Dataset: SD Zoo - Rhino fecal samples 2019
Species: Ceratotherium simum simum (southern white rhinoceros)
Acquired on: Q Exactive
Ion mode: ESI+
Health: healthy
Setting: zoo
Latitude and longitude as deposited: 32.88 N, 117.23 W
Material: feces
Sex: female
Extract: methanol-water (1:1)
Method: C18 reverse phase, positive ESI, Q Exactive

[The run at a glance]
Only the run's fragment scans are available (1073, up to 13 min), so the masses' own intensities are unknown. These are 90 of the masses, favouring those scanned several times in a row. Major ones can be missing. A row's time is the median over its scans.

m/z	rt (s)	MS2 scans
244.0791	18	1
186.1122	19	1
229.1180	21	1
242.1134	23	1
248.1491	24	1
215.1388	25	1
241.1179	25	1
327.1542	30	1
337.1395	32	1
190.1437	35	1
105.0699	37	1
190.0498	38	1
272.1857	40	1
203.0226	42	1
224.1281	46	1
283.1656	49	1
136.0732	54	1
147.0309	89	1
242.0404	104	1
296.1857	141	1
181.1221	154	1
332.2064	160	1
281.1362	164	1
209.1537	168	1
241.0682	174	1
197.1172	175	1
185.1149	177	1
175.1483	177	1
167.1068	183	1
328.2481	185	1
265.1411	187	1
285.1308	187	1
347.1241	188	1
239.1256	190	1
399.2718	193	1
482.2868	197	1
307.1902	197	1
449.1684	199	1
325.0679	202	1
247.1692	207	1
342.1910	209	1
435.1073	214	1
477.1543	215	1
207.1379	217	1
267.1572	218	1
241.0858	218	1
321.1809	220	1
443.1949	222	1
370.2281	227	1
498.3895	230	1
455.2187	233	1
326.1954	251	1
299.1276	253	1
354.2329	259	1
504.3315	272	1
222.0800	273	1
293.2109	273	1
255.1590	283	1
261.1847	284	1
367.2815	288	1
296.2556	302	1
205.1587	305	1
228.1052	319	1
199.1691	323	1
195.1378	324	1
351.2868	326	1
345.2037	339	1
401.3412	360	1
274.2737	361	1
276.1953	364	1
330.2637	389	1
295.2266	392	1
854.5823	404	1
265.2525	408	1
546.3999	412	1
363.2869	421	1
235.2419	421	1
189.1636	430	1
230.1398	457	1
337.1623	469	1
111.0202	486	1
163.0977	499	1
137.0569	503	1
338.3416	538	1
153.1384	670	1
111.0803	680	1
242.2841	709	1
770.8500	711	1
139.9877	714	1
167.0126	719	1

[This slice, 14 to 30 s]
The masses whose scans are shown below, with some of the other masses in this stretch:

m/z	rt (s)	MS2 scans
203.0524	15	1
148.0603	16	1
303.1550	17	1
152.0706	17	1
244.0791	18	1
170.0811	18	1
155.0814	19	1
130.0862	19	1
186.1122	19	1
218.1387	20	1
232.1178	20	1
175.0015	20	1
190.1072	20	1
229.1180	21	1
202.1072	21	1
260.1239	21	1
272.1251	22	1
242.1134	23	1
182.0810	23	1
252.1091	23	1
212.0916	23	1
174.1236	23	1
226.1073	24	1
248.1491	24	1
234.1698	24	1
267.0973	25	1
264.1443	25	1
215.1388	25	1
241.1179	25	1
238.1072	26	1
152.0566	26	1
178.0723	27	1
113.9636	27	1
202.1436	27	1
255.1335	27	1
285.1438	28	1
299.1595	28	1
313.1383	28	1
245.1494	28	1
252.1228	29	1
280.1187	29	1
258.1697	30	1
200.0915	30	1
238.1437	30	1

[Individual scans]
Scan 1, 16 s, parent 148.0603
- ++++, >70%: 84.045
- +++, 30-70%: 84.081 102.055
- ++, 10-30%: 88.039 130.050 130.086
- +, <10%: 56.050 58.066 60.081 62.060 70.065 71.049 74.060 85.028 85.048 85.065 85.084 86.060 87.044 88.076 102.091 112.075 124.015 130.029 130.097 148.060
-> Composition C5H10NO4+; not identified further. Class: Carboxylic acids and derivatives.
Annotated peaks: 148.060 = C5H10NO4+ (precursor) | 130.050 = C5H8NO3+ (H2O lost) | 102.055 = C4H8NO2+ (CH2O2 lost) | 88.039 = C3H6NO2+ (C2H4O2 lost) | 84.045 = C4H6NO+ (CH2O2 + H2O lost) | 60.081 = C3H10N+ (C2O4 lost)

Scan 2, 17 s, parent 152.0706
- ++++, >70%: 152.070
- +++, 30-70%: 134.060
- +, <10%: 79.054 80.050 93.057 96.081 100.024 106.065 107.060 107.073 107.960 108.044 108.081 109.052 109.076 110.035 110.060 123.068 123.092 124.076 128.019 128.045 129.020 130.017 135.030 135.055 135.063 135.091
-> Composition C8H10NO2+; not identified further.
Annotated peaks: 152.070 = C8H10NO2+ (precursor) | 134.060 = C8H8NO+ (H2O lost) | 124.076 = C7H10NO+ (CO lost) | 108.081 = C7H10N+ (CO2 lost) | 108.044 = C6H6NO+ (C2H4O lost) | 106.065 = C7H8N+ (CH2O2 lost) | 80.050 = C5H6N+ (C3H4O2 lost)

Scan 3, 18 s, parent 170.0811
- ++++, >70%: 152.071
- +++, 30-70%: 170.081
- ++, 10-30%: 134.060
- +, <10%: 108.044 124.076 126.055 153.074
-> Composition C8H12NO3+; not identified further. Class: Pyridines and derivatives.
Annotated peaks: 170.081 = C8H12NO3+ (precursor) | 152.071 = C8H10NO2+ (H2O lost) | 134.060 = C8H8NO+ (2 H2O lost) | 126.055 = C6H8NO2+ (C2H4O lost) | 108.044 = C6H6NO+ (C2H6O2 lost)

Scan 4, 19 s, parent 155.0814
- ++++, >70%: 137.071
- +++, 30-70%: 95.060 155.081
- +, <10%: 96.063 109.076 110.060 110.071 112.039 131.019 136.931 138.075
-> Composition C7H11N2O2+; not identified further.
Annotated peaks: 155.081 = C7H11N2O2+ (precursor) | 137.071 = C7H9N2O+ (H2O lost) | 109.076 = C6H9N2+ (CH2O2 lost) | 95.060 = C5H7N2+ (C2H4O2 lost)

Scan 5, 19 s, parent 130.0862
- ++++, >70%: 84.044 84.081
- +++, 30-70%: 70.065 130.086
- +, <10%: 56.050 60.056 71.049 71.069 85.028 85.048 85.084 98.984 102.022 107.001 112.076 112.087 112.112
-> Composition C6H12NO2+; not identified further. Class: Carboxylic acids and derivatives.
Annotated peaks: 130.086 = C6H12NO2+ (precursor) | 84.081 = C5H10N+ (CH2O2 lost) | 84.044 = C4H6NO+ (C2H6O lost) | 70.065 = C4H8N+ (C2H4O2 lost)

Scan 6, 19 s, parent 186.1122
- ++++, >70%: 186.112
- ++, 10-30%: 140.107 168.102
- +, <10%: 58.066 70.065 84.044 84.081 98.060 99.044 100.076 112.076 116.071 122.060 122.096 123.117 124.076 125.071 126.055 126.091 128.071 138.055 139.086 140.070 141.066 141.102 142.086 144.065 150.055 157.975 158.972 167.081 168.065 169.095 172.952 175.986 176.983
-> Composition C9H16NO3+; not identified further.
Annotated peaks: 186.112 = C9H16NO3+ (precursor) | 168.102 = C9H14NO2+ (H2O lost) | 144.065 = C6H10NO3+ (C3H6 lost) | 142.086 = C7H12NO2+ (C2H4O lost) | 140.107 = C8H14NO+ (CH2O2 lost) | 140.070 = C7H10NO2+ (C2H6O lost) | 138.055 = C7H8NO2+ | 128.071 = C6H10NO2+ (C3H6O lost) | 126.091 = C7H12NO+ (C2H4O2 lost) | 126.055 = C6H8NO2+ (C3H8O lost) | 124.076 = C7H10NO+ (C2H6O2 lost) | 122.096 = C8H12N+ (CH2O2 + H2O lost) | 122.060 = C7H8NO+ | 116.071 = C5H10NO2+ (C4H6O lost) | 112.076 = C6H10NO+ (C3H6O2 lost) | 100.076 = C5H10NO+ (C4H6O2 lost) | 99.044 = C5H7O2+ (C4H9NO lost) | 98.060 = C5H8NO+ (C4H8O2 lost) | 84.081 = C5H10N+ | 84.044 = C4H6NO+ | 70.065 = C4H8N+ | 58.066 = C3H8N+

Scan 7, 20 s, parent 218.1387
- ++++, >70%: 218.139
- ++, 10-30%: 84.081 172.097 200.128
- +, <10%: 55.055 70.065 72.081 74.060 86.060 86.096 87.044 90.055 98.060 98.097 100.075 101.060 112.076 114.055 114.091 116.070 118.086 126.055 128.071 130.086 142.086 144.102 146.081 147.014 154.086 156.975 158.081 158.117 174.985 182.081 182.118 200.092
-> Composition C10H20NO4+; not identified further.
Annotated peaks: 218.139 = C10H20NO4+ (precursor) | 200.128 = C10H18NO3+ (H2O lost) | 182.118 = C10H16NO2+ (2 H2O lost) | 172.097 = C8H14NO3+ (C2H6O lost) | 158.117 = C8H16NO2+ (C2H4O2 lost) | 158.081 = C7H12NO3+ (C3H8O lost) | 154.086 = C8H12NO2+ | 146.081 = C6H12NO3+ (C4H8O lost) | 144.102 = C7H14NO2+ (C3H6O2 lost) | 142.086 = C7H12NO2+ (C3H8O2 lost) | 130.086 = C6H12NO2+ (C4H8O2 lost) | 128.071 = C6H10NO2+ (C4H10O2 lost) | 118.086 = C5H12NO2+ | 116.070 = C5H10NO2+ | 114.091 = C6H12NO+ | 114.055 = C5H8NO2+ | 112.076 = C6H10NO+ | 101.060 = C5H9O2+ | 100.075 = C5H10NO+ | 98.097 = C6H12N+ | 98.060 = C5H8NO+ | 90.055 = C3H8NO2+ | 87.044 = C4H7O2+ | 86.096 = C5H12N+ | 86.060 = C4H8NO+ | 84.081 = C5H10N+ | 74.060 = C3H8NO+ | 72.081 = C4H10N+ | 70.065 = C4H8N+ | 55.055 = C4H7+

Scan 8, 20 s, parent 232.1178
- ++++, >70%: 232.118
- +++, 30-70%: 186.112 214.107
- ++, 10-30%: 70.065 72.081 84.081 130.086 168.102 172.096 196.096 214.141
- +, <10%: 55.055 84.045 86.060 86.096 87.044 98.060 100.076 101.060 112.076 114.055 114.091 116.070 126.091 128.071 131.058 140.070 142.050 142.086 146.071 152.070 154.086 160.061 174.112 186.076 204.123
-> Composition C10H18NO5+; not identified further. Class: Carboxylic acids and derivatives.
Annotated peaks: 232.118 = C10H18NO5+ (precursor) | 214.107 = C10H16NO4+ (H2O lost) | 204.123 = C9H18NO4+ (CO lost) | 196.096 = C10H14NO3+ (2 H2O lost) | 186.112 = C9H16NO3+ (CH2O2 lost) | 186.076 = C8H12NO4+ (C2H6O lost) | 174.112 = C8H16NO3+ (C2H2O2 lost) | 172.096 = C8H14NO3+ (C2H4O2 lost) | 168.102 = C9H14NO2+ (CH2O2 + H2O lost) | 160.061 = C6H10NO4+ (C4H8O lost) | 154.086 = C8H12NO2+ (C2H6O3 lost) | 152.070 = C8H10NO2+ | 142.086 = C7H12NO2+ (C3H6O3 lost) | 142.050 = C6H8NO3+ (C4H10O2 lost) | 140.070 = C7H10NO2+ (C3H8O3 lost) | 130.086 = C6H12NO2+ | 128.071 = C6H10NO2+ | 126.091 = C7H12NO+ | 116.070 = C5H10NO2+ | 114.091 = C6H12NO+ | 114.055 = C5H8NO2+ | 112.076 = C6H10NO+ | 101.060 = C5H9O2+ | 100.076 = C5H10NO+ | 98.060 = C5H8NO+ | 87.044 = C4H7O2+ | 86.096 = C5H12N+ | 86.060 = C4H8NO+ | 84.081 = C5H10N+ | 84.045 = C4H6NO+ | 72.081 = C4H10N+ | 70.065 = C4H8N+ | 55.055 = C4H7+
Possible structures (probability): CC(C)C(NCC(=O)C(O)C(O)CO)C(=O)O as [M+H-H2O]+: 8% | CC(C)C(C(=O)O)N1CC(O)CC1C(=O)O as [M+H]+: 5% | not listed: 87%

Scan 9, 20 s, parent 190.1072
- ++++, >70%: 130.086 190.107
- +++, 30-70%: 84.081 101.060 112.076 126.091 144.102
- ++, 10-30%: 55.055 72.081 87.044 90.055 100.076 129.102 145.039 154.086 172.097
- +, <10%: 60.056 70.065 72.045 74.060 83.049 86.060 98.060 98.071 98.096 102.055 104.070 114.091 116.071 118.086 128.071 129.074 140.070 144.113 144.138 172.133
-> Composition C8H16NO4+; not identified further. Class: Carboxylic acids and derivatives.
Annotated peaks: 190.107 = C8H16NO4+ (precursor) | 172.097 = C8H14NO3+ (H2O lost) | 154.086 = C8H12NO2+ (2 H2O lost) | 144.102 = C7H14NO2+ (CH2O2 lost) | 140.070 = C7H10NO2+ | 130.086 = C6H12NO2+ (C2H4O2 lost) | 128.071 = C6H10NO2+ (C2H6O2 lost) | 126.091 = C7H12NO+ (CH2O2 + H2O lost) | 118.086 = C5H12NO2+ (C3H4O2 lost) | 116.071 = C5H10NO2+ (C3H6O2 lost) | 114.091 = C6H12NO+ (C2H4O3 lost) | 112.076 = C6H10NO+ (C2H6O3 lost) | 104.070 = C4H10NO2+ (C4H6O2 lost) | 102.055 = C4H8NO2+ (C4H8O2 lost) | 101.060 = C5H9O2+ (C3H7NO2 lost) | 100.076 = C5H10NO+ (C3H6O3 lost) | 98.096 = C6H12N+ (C2H4O4 lost) | 98.060 = C5H8NO+ (C3H8O3 lost) | 90.055 = C3H8NO2+ | 87.044 = C4H7O2+ | 86.060 = C4H8NO+ | 84.081 = C5H10N+ | 83.049 = C5H7O+ | 74.060 = C3H8NO+ | 72.081 = C4H10N+ | 72.045 = C3H6NO+ | 70.065 = C4H8N+ | 55.055 = C4H7+

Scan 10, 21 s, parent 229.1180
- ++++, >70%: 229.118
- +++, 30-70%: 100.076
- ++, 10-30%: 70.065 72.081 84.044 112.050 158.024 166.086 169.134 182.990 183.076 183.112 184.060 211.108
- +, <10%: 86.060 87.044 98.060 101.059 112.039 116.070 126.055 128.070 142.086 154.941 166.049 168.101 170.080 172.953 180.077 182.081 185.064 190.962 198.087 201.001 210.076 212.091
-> Likely formula C10H16N2O4 ([M+H]+, ion C10H17N2O4+). Class: Carboxylic acids and derivatives.
Annotated peaks: 229.118 = C10H17N2O4+ (precursor) | 212.091 = C10H14NO4+ (NH3 lost) | 211.108 = C10H15N2O3+ (H2O lost) | 184.060 = C8H10NO4+ (C2H7N lost) | 183.112 = C9H15N2O2+ (CH2O2 lost) | 183.076 = C8H11N2O3+ (C2H6O lost) | 182.081 = C9H12NO3+ (CH5NO lost) | 170.080 = C8H12NO3+ (C2H5NO lost) | 168.101 = C9H14NO2+ (CH3NO2 lost) | 166.086 = C9H12NO2+ (CH5NO2 lost) | 142.086 = C7H12NO2+ (C3H5NO2 lost) | 128.070 = C6H10NO2+ | 126.055 = C6H8NO2+ | 116.070 = C5H10NO2+ | 112.039 = C5H6NO2+ | 101.059 = C5H9O2+ | 100.076 = C5H10NO+ | 98.060 = C5H8NO+ | 87.044 = C4H7O2+ | 86.060 = C4H8NO+ | 84.044 = C4H6NO+ | 72.081 = C4H10N+ | 70.065 = C4H8N+

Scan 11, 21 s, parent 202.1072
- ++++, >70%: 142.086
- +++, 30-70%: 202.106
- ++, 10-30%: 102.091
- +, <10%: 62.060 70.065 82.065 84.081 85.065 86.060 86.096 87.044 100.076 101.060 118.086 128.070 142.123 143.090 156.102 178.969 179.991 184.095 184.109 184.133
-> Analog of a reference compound (CCNC(CCCC(=O)O)C(=O)O); mass difference +12.0000, +C. Ion C9H16NO4+, neutral C9H15NO4. The scaffold is a hypothesis.
Annotated peaks: 202.106 = C9H16NO4+ (precursor) | 156.102 = C8H14NO2+ (CH2O2 lost) | 142.086 = C7H12NO2+ (C2H4O2 lost) | 128.070 = C6H10NO2+ (C3H6O2 lost) | 102.091 = C5H12NO+ | 100.076 = C5H10NO+ | 86.096 = C5H12N+ | 84.081 = C5H10N+ | 70.065 = C4H8N+

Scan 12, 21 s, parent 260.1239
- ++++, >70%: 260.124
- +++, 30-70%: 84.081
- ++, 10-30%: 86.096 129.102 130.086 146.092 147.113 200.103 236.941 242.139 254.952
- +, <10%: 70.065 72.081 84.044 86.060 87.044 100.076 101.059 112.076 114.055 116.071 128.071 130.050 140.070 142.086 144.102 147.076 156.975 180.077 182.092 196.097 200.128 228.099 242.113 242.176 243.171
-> Likely formula C10H17N3O5 ([M+H]+, ion C10H18N3O5+). Class: Carboxylic acids and derivatives.
Annotated peaks: 260.124 = C10H18N3O5+ (precursor) | 242.113 = C10H16N3O4+ (H2O lost) | 200.103 = C8H14N3O3+ (C2H4O2 lost) | 182.092 = C8H12N3O2+ (C2H6O3 lost) | 180.077 = C8H10N3O2+ | 147.113 = C6H15N2O2+ | 147.076 = C5H11N2O3+ | 146.092 = C5H12N3O2+ | 144.102 = C7H14NO2+ | 142.086 = C7H12NO2+ | 140.070 = C7H10NO2+ | 130.086 = C6H12NO2+ | 130.050 = C5H8NO3+ | 129.102 = C6H13N2O+ | 128.071 = C6H10NO2+ | 116.071 = C5H10NO2+ | 114.055 = C5H8NO2+ | 112.076 = C6H10NO+ | 101.059 = C5H9O2+ | 100.076 = C5H10NO+ | 87.044 = C4H7O2+ | 86.096 = C5H12N+ | 86.060 = C4H8NO+ | 84.081 = C5H10N+ | 84.044 = C4H6NO+ | 72.081 = C4H10N+ | 70.065 = C4H8N+

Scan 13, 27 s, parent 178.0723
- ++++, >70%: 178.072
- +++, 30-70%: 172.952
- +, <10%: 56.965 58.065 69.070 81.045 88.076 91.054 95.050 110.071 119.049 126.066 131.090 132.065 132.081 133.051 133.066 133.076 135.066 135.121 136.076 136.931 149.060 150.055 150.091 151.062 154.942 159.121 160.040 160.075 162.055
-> Best ion formula, uncertain: C7H8N5O+. Another ion of the same compound would help confirm this.

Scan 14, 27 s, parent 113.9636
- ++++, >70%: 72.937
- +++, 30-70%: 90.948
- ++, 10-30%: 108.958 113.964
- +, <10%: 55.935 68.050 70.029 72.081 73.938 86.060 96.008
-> Probably not a sample metabolite as such: iron adduct ion, FeC2H4NO+.

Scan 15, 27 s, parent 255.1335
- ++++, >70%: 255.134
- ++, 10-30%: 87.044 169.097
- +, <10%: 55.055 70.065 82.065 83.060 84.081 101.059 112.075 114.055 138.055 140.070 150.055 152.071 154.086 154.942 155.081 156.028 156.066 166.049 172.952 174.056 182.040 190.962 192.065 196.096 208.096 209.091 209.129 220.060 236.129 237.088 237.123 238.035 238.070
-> Best ion formula, uncertain: C12H19N2O4+.
Annotated peaks: 255.134 = C12H19N2O4+ (precursor) | 237.123 = C12H17N2O3+ (H2O lost) | 209.129 = C11H17N2O2+ (CH2O2 lost) | 209.091 = C10H13N2O3+ (C2H6O lost) | 208.096 = C11H14NO3+ (CH5NO lost) | 196.096 = C10H14NO3+ (C2H5NO lost) | 192.065 = C10H10NO3+ | 174.056 = C10H8NO2+ | 169.097 = C8H13N2O2+ (C4H6O2 lost) | 166.049 = C8H8NO3+ (C4H11NO lost) | 156.066 = C7H10NO3+ (C5H9NO lost) | 155.081 = C7H11N2O2+ | 154.086 = C8H12NO2+ | 152.071 = C8H10NO2+ | 150.055 = C8H8NO2+ | 140.070 = C7H10NO2+ | 138.055 = C7H8NO2+ | 114.055 = C5H8NO2+ | 112.075 = C6H10NO+ | 101.059 = C5H9O2+ | 87.044 = C4H7O2+ | 84.081 = C5H10N+ | 83.060 = C4H7N2+ | 82.065 = C5H8N+ | 70.065 = C4H8N+ | 55.055 = C4H7+

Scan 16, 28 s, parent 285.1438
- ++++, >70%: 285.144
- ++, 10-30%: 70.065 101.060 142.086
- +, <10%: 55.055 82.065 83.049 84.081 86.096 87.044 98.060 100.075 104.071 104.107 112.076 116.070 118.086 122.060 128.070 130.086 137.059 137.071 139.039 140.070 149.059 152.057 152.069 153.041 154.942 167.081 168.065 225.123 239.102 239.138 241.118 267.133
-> Best ion formula, uncertain: C13H21N2O5+. A better scan would help confirm this.
Annotated peaks: 285.144 = C13H21N2O5+ (precursor) | 267.133 = C13H19N2O4+ (H2O lost) | 241.118 = C11H17N2O4+ (C2H4O lost) | 239.138 = C12H19N2O3+ (CH2O2 lost) | 225.123 = C11H17N2O3+ (C2H4O2 lost) | 168.065 = C8H10NO3+ | 167.081 = C8H11N2O2+ | 149.059 = C9H9O2+ | 142.086 = C7H12NO2+ | 140.070 = C7H10NO2+ | 139.039 = C7H7O3+ | 137.071 = C7H9N2O+ | 137.059 = C8H9O2+ | 130.086 = C6H12NO2+ | 128.070 = C6H10NO2+ | 122.060 = C7H8NO+ | 118.086 = C5H12NO2+ | 116.070 = C5H10NO2+ | 112.076 = C6H10NO+ | 104.107 = C5H14NO+ | 104.071 = C4H10NO2+ | 101.060 = C5H9O2+ | 100.075 = C5H10NO+ | 98.060 = C5H8NO+ | 87.044 = C4H7O2+ | 86.096 = C5H12N+ | 84.081 = C5H10N+ | 83.049 = C5H7O+ | 82.065 = C5H8N+ | 70.065 = C4H8N+ | 55.055 = C4H7+

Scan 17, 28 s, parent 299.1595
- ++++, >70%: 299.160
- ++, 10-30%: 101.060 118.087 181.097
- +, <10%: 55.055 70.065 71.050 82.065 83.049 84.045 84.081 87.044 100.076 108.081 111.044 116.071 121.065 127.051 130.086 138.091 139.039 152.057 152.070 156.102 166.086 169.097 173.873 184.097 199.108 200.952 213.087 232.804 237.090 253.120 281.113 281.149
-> Composition C14H23N2O5+; not identified further. A better scan would help confirm this.
Annotated peaks: 299.160 = C14H23N2O5+ (precursor) | 213.087 = C9H13N2O4+ (C5H10O lost) | 199.108 = C9H15N2O3+ | 184.097 = C9H14NO3+ | 181.097 = C9H13N2O2+ | 169.097 = C8H13N2O2+ | 166.086 = C9H12NO2+ | 156.102 = C8H14NO2+ | 152.070 = C8H10NO2+ | 152.057 = C7H8N2O2+• | 139.039 = C7H7O3+ | 138.091 = C8H12NO+ | 130.086 = C6H12NO2+ | 121.065 = C8H9O+ | 118.087 = C5H12NO2+ | 116.071 = C5H10NO2+ | 111.044 = C6H7O2+ | 108.081 = C7H10N+ | 101.060 = C5H9O2+ | 100.076 = C5H10NO+ | 87.044 = C4H7O2+ | 84.081 = C5H10N+ | 84.045 = C4H6NO+ | 83.049 = C5H7O+ | 82.065 = C5H8N+ | 71.050 = C4H7O+ | 70.065 = C4H8N+ | 55.055 = C4H7+

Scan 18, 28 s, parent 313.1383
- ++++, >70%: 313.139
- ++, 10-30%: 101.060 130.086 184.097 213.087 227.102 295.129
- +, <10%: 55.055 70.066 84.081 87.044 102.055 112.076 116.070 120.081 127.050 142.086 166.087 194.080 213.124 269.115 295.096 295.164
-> Best ion formula, uncertain: C14H21N2O6+. A better scan would help confirm this.
Annotated peaks: 313.139 = C14H21N2O6+ (precursor) | 295.129 = C14H19N2O5+ (H2O lost) | 227.102 = C10H15N2O4+ (C4H6O2 lost) | 213.087 = C9H13N2O4+ | 184.097 = C9H14NO3+ | 166.087 = C9H12NO2+ | 142.086 = C7H12NO2+ | 130.086 = C6H12NO2+ | 127.050 = C5H7N2O2+ | 120.081 = C8H10N+ | 116.070 = C5H10NO2+ | 112.076 = C6H10NO+ | 102.055 = C4H8NO2+ | 101.060 = C5H9O2+ | 87.044 = C4H7O2+ | 84.081 = C5H10N+ | 70.066 = C4H8N+ | 55.055 = C4H7+

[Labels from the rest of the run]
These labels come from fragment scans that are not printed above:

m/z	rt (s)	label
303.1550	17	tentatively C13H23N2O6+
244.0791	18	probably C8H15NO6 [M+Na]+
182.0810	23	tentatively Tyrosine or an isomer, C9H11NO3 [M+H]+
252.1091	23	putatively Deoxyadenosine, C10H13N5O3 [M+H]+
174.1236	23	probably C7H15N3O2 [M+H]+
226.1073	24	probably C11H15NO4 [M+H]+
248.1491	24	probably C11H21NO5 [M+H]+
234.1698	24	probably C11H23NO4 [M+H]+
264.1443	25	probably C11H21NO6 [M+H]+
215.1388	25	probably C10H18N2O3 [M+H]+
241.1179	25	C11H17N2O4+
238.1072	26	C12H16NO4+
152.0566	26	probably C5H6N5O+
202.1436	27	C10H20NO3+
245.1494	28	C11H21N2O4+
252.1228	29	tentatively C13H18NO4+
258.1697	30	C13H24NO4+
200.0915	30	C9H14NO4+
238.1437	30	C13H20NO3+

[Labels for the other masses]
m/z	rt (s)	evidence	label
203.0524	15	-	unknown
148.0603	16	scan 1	C5H10NO4+
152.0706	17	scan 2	C8H10NO2+
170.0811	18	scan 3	C8H12NO3+
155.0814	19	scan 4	C7H11N2O2+
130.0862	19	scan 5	C6H12NO2+
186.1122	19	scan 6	C9H16NO3+
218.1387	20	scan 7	C10H20NO4+
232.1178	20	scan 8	C10H18NO5+
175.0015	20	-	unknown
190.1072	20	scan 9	C8H16NO4+
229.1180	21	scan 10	probably C10H16N2O4 [M+H]+
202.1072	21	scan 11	C9H16NO4+
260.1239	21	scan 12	probably C10H17N3O5 [M+H]+
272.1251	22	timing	probably [M+K]+ of the molecule that gives 234.1698 (C11H23NO4)
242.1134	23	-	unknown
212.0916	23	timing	probably [M+H-NH3]+ of the molecule that gives 229.1180 (C10H16N2O4)
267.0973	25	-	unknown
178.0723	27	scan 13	tentatively C7H8N5O+
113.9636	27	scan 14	probably an iron adduct ion
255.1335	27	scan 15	tentatively C12H19N2O4+
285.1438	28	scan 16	tentatively C13H21N2O5+
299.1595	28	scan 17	probably C14H23N2O5+
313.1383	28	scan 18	tentatively C14H21N2O6+
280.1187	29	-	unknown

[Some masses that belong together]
- At 21 s, 2 masses probably come from one molecule, C10H16N2O4: 229.1180 [M+H]+ and 212.0916 [M+H-NH3]+.
- At 24 s, 2 masses probably come from one molecule, C11H23NO4: 234.1698 [M+H]+ and 272.1251 [M+K]+.